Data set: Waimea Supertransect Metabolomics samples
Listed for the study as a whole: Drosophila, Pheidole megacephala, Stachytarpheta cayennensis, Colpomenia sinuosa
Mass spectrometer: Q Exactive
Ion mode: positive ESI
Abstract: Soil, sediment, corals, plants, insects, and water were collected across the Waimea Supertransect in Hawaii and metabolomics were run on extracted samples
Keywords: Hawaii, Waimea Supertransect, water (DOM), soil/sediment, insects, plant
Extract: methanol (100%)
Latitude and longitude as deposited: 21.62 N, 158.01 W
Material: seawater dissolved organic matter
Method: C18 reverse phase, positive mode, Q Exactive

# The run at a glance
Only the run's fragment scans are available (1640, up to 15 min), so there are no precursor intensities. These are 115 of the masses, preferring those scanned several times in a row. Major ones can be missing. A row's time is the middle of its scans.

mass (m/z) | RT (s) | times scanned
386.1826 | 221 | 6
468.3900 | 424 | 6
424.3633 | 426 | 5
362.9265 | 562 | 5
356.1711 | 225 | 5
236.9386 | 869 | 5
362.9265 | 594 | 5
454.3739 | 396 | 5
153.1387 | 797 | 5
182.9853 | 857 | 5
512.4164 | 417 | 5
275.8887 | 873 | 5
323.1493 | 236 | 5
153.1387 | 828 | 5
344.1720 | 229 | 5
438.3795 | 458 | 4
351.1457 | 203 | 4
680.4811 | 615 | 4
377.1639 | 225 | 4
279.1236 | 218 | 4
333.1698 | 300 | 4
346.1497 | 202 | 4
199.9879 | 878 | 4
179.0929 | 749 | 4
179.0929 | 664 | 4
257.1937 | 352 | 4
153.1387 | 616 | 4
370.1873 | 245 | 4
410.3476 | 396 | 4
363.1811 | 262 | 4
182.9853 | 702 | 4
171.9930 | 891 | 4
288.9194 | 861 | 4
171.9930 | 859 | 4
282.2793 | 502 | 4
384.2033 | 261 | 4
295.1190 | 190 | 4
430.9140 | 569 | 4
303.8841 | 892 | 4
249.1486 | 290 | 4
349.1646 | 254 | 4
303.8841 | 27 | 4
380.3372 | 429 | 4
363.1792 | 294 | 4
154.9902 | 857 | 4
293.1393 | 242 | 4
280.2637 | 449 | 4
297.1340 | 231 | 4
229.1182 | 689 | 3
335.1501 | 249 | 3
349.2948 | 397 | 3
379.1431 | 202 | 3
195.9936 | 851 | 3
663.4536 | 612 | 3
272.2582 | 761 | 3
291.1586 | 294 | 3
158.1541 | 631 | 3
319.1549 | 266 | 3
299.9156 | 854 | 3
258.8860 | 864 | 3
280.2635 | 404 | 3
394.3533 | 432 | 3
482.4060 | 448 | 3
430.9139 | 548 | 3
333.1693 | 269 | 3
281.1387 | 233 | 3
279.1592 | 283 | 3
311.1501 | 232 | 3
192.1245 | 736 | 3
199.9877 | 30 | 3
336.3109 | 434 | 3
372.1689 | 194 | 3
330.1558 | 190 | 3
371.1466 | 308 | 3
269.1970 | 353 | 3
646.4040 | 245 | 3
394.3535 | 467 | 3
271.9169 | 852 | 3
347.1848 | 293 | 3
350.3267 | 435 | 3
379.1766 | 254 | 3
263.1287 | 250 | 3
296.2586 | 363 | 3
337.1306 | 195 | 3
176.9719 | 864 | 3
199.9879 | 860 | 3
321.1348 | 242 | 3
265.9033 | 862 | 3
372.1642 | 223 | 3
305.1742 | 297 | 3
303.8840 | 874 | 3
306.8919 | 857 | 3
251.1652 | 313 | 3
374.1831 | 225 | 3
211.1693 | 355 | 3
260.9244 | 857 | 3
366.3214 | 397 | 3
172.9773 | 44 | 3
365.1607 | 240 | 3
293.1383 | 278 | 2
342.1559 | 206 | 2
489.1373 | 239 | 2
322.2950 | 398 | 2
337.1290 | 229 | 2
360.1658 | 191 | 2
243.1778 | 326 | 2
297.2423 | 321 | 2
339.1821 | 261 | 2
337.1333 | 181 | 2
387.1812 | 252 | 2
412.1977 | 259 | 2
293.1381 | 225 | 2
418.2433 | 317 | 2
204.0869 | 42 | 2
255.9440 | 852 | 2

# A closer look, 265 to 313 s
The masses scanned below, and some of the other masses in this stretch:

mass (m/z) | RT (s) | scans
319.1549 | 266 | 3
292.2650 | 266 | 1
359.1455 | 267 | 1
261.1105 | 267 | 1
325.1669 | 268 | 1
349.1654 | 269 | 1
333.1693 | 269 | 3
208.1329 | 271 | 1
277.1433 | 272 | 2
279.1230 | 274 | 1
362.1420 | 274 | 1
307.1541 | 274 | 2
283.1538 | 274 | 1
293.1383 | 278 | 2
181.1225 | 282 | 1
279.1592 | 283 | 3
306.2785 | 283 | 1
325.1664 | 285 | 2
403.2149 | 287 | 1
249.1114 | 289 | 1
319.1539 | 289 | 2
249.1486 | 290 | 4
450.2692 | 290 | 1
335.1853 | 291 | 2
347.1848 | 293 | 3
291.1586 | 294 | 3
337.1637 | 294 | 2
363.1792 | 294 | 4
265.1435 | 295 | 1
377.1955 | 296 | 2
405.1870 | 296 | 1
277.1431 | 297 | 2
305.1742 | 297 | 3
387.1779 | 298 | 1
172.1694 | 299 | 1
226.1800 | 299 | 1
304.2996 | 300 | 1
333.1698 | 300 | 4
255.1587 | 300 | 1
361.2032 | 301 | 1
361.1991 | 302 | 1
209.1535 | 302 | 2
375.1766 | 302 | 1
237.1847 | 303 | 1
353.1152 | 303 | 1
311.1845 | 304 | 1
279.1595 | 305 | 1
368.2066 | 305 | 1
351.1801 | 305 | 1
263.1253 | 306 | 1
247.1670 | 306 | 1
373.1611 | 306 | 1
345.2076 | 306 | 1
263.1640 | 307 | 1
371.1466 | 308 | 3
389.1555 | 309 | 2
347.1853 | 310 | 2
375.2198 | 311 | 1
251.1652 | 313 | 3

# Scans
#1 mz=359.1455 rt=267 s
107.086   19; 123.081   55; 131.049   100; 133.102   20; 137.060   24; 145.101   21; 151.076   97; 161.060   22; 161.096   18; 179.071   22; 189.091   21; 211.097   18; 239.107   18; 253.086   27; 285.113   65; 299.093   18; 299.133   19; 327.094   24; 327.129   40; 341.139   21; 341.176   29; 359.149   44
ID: Ion formula probably C18H24NaO6+. Another ion of the same compound would help confirm this.

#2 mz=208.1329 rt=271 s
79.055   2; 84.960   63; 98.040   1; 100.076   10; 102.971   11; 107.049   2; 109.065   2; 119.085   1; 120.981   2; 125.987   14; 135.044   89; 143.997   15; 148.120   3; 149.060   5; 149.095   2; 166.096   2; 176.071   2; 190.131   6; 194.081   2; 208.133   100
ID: The ion is C12H18NO2+.

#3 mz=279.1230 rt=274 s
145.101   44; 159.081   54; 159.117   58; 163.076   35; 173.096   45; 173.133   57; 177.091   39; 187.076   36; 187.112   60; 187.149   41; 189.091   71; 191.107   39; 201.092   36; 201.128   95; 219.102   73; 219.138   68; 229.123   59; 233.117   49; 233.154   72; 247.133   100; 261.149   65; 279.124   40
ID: The ion is C15H19O5+.

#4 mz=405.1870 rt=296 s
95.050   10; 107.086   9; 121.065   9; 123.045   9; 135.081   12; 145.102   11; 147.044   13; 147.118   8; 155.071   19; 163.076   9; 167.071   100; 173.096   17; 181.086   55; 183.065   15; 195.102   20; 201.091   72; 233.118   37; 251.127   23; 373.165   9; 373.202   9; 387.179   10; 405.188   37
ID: Ion formula probably C20H30NaO7+. Another ion of the same compound would help confirm this.

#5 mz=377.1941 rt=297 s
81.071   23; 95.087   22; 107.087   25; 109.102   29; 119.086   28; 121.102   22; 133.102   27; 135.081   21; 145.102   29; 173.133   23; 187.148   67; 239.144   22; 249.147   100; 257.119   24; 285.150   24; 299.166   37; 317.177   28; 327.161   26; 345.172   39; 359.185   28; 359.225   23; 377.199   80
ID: Ion formula probably C21H29O6+. A better scan would help confirm this.

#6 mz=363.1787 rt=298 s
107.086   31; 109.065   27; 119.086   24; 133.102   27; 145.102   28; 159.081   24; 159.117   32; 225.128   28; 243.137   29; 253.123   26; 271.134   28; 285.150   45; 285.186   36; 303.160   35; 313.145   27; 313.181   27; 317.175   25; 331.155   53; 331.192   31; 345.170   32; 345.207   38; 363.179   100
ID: Ion formula probably C20H27O6+. A better scan would help confirm this.

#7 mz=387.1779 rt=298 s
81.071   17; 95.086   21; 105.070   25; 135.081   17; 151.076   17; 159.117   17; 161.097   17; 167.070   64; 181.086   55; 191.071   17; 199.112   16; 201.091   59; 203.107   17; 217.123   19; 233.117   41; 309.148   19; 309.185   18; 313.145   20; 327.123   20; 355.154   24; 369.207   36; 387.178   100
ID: Ion formula probably C20H28NaO6+.

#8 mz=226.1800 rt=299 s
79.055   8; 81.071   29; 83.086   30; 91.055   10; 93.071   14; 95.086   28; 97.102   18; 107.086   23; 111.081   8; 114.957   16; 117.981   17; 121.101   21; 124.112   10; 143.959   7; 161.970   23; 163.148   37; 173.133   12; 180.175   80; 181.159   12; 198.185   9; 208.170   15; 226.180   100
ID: Peaks explained: 180.175 C12H22N+, 163.148 C12H19+, 107.086 C8H11+, 95.086 C7H11+, 83.086 C6H11+, 81.071 C6H9+. The ion is C13H24NO2+.

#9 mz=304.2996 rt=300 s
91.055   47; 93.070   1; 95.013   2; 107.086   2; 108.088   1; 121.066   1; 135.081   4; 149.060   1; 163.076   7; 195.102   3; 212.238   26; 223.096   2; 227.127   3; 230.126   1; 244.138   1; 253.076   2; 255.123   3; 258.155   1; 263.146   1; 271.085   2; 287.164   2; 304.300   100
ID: The ion is C21H38N+. Likely class: Benzene and substituted derivatives. A better scan would help confirm this.

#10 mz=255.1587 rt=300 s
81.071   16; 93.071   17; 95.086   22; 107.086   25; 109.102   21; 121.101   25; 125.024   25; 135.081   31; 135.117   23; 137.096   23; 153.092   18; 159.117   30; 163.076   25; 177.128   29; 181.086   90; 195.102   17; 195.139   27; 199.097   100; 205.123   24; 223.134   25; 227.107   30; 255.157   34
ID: The ion is C14H23O4+. Another ion of the same compound would help confirm this.

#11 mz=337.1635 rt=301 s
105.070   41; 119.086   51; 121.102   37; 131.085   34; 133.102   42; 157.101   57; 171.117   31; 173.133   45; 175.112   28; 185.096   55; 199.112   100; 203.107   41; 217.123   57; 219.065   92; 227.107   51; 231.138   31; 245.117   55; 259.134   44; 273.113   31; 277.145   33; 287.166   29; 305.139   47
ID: Peaks explained: 219.065 C12H11O4+, 199.112 C14H15O+, 157.101 C12H13+. C18H25O6+; most likely C18H24O6 as [M+H]+. No structure assigned.

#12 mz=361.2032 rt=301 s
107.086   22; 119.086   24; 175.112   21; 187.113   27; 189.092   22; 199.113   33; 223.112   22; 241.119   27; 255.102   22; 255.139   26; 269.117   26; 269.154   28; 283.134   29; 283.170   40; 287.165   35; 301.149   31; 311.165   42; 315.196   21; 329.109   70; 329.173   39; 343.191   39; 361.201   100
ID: The ion is C21H29O5+.

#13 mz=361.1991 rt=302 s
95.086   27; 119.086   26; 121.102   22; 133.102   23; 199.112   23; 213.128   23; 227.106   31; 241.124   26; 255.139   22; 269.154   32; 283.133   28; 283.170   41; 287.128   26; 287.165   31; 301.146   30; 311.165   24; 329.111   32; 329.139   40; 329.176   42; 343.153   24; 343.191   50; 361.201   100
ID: Assigned product ions: 343.191 C21H27O4+, 329.176 C20H25O4+, 287.165 C18H23O3+, 283.170 C19H23O2+, 269.154 C18H21O2+, 227.106 C15H15O2+. The ion is C21H29O5+.

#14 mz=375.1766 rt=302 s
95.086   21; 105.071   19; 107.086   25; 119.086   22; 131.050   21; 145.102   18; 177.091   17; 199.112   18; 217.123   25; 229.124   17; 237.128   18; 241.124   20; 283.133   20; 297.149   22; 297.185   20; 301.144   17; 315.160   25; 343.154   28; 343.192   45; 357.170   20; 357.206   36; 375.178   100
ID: C19H28NaO6+; most likely C19H28O6 as [M+Na]+. No structure assigned. A better scan would help confirm this.

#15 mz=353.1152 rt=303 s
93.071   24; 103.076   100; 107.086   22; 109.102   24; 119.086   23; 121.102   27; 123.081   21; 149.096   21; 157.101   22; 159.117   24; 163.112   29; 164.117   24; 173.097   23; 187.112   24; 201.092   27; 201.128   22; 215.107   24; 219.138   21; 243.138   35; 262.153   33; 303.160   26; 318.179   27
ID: Ion formula probably C17H22O6P+. Likely class: Organic phosphoric acids and derivatives. A better scan would help confirm this.
Candidates for C17H21O6P [M+H]+, with the chance of each: COCCOCCOP(=O)(Oc1ccccc1)Oc1ccccc1 (in silico) 0.12; something else 0.88

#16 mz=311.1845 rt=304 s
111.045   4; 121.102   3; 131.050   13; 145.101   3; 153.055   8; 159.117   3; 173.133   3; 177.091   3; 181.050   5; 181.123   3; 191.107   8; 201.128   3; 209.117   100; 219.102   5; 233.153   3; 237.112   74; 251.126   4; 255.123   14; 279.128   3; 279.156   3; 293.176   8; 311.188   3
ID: Fragment formulas: 237.112 C13H17O4+, 209.117 C12H17O3+. C17H27O5+; most likely C17H26O5 as [M+H]+. No structure assigned.

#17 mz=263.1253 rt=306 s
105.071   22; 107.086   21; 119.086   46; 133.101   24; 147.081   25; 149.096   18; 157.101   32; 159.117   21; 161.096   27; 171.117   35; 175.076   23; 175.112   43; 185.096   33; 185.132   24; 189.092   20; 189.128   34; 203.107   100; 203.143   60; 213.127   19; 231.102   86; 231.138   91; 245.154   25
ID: Ion formula probably C10H19N2O6+. The call may need more than this one scan. Much of the strong signal is not assigned to this ion.

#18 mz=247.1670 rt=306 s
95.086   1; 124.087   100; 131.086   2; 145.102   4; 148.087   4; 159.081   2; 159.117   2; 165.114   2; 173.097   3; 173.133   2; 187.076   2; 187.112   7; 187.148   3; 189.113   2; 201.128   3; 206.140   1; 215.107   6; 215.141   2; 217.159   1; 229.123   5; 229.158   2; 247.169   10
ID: Ion formula probably C12H19N6+. Another ion of the same compound would help confirm this.

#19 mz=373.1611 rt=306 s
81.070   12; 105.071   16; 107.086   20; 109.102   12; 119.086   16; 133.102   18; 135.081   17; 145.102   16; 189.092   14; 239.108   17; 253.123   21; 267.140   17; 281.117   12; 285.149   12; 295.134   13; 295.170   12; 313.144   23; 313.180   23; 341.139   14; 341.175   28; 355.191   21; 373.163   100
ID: C19H26NaO6+; most likely C19H26O6 as [M+Na]+. No structure assigned. Another ion of the same compound would help confirm this.

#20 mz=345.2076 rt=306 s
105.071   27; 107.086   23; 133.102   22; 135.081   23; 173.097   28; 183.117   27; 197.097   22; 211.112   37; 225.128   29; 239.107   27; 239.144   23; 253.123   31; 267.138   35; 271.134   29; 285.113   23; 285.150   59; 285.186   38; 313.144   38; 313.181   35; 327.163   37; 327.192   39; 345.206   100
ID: Ion formula probably C21H29O4+. A better scan would help confirm this.

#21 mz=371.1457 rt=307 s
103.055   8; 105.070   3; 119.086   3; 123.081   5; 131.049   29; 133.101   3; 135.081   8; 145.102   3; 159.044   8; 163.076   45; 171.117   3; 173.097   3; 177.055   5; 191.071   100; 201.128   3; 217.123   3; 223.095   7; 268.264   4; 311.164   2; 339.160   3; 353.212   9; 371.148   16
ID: Ion formula probably C19H24NaO6+. Another ion of the same compound would help confirm this.

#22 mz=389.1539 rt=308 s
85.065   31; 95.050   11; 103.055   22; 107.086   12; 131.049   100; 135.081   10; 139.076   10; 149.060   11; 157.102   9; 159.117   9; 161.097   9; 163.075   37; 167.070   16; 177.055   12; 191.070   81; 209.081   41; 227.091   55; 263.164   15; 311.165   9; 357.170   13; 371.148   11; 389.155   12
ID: Ranked ion formulas (unconfirmed): C16H25N2O9+ 0.11. Fragments with one fitting formula: 157.102 C12H13+, 107.086 C8H11+, 103.055 C8H7+, 95.050 C6H7O+, 85.065 C5H9O+.

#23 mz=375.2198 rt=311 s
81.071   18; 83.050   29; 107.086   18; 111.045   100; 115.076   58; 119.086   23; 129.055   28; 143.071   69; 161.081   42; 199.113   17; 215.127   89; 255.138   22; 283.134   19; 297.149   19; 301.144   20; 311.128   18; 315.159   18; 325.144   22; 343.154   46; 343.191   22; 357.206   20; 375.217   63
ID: Ranked ion formulas (unconfirmed): C19H35O5S+ 0.24. Fragments with one fitting formula: 119.086 C9H11+, 111.045 C6H7O2+, 107.086 C8H11+, 83.050 C5H7O+, 81.071 C6H9+.

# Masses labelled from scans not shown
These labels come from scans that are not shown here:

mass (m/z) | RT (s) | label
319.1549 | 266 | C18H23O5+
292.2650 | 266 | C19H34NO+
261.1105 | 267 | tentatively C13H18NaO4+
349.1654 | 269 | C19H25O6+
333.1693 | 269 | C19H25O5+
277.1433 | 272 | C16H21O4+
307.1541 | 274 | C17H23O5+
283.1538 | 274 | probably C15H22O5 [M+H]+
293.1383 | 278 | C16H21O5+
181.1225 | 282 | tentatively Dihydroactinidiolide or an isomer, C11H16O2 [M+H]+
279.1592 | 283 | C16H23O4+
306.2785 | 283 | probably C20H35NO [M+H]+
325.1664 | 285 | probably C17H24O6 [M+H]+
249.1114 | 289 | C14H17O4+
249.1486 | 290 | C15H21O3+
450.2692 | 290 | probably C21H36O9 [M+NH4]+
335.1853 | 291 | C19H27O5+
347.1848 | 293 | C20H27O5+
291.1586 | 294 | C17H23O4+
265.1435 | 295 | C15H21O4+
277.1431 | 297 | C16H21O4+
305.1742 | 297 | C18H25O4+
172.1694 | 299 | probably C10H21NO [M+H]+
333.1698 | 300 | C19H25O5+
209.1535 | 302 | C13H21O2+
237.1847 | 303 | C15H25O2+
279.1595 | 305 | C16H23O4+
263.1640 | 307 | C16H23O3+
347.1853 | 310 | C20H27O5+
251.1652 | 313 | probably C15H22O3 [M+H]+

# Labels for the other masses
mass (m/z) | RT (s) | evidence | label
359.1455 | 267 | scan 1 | tentatively C18H24NaO6+
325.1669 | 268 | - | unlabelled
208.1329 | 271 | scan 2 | probably C12H18NO2+
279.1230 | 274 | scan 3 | C15H19O5+
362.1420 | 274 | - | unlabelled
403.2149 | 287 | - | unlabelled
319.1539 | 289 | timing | probably [M+H-H2O]+ of the molecule that gives 337.1637 (C18H24O6)
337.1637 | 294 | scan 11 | probably C18H24O6 [M+H]+
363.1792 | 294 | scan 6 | tentatively C20H27O6+
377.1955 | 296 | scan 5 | tentatively C21H29O6+
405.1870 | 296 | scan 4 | tentatively C20H30NaO7+
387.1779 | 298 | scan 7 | tentatively C20H28NaO6+
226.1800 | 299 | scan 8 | C13H24NO2+
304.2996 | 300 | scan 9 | probably C21H38N+
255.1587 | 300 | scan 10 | probably C14H23O4+
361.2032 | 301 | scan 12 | C21H29O5+
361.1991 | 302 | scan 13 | C21H29O5+
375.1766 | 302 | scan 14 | probably C19H28O6 [M+Na]+
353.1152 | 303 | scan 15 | tentatively C17H22O6P+
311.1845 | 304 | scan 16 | probably C17H26O5 [M+H]+
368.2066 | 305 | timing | probably [M+NH4]+ of the molecule that gives 373.1611 (C19H26O6)
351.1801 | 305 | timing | probably [M+H]+ of the molecule that gives 373.1611 (C19H26O6)
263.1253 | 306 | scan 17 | tentatively C10H19N2O6+ (the spectrum may be mixed)
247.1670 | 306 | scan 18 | tentatively C12H19N6+
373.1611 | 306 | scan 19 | probably C19H26O6 [M+Na]+
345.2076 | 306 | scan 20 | tentatively C21H29O4+
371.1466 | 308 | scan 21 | tentatively C19H24NaO6+
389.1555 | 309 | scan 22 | unlabelled
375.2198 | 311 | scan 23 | unlabelled

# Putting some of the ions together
- At 294 s, 2 masses probably come from one molecule, C18H24O6: 337.1637 [M+H]+ and 319.1539 [M+H-H2O]+.
- At 306 s, 3 masses probably come from one molecule, C19H26O6: 373.1611 [M+Na]+, 351.1801 [M+H]+ and 368.2066 [M+NH4]+.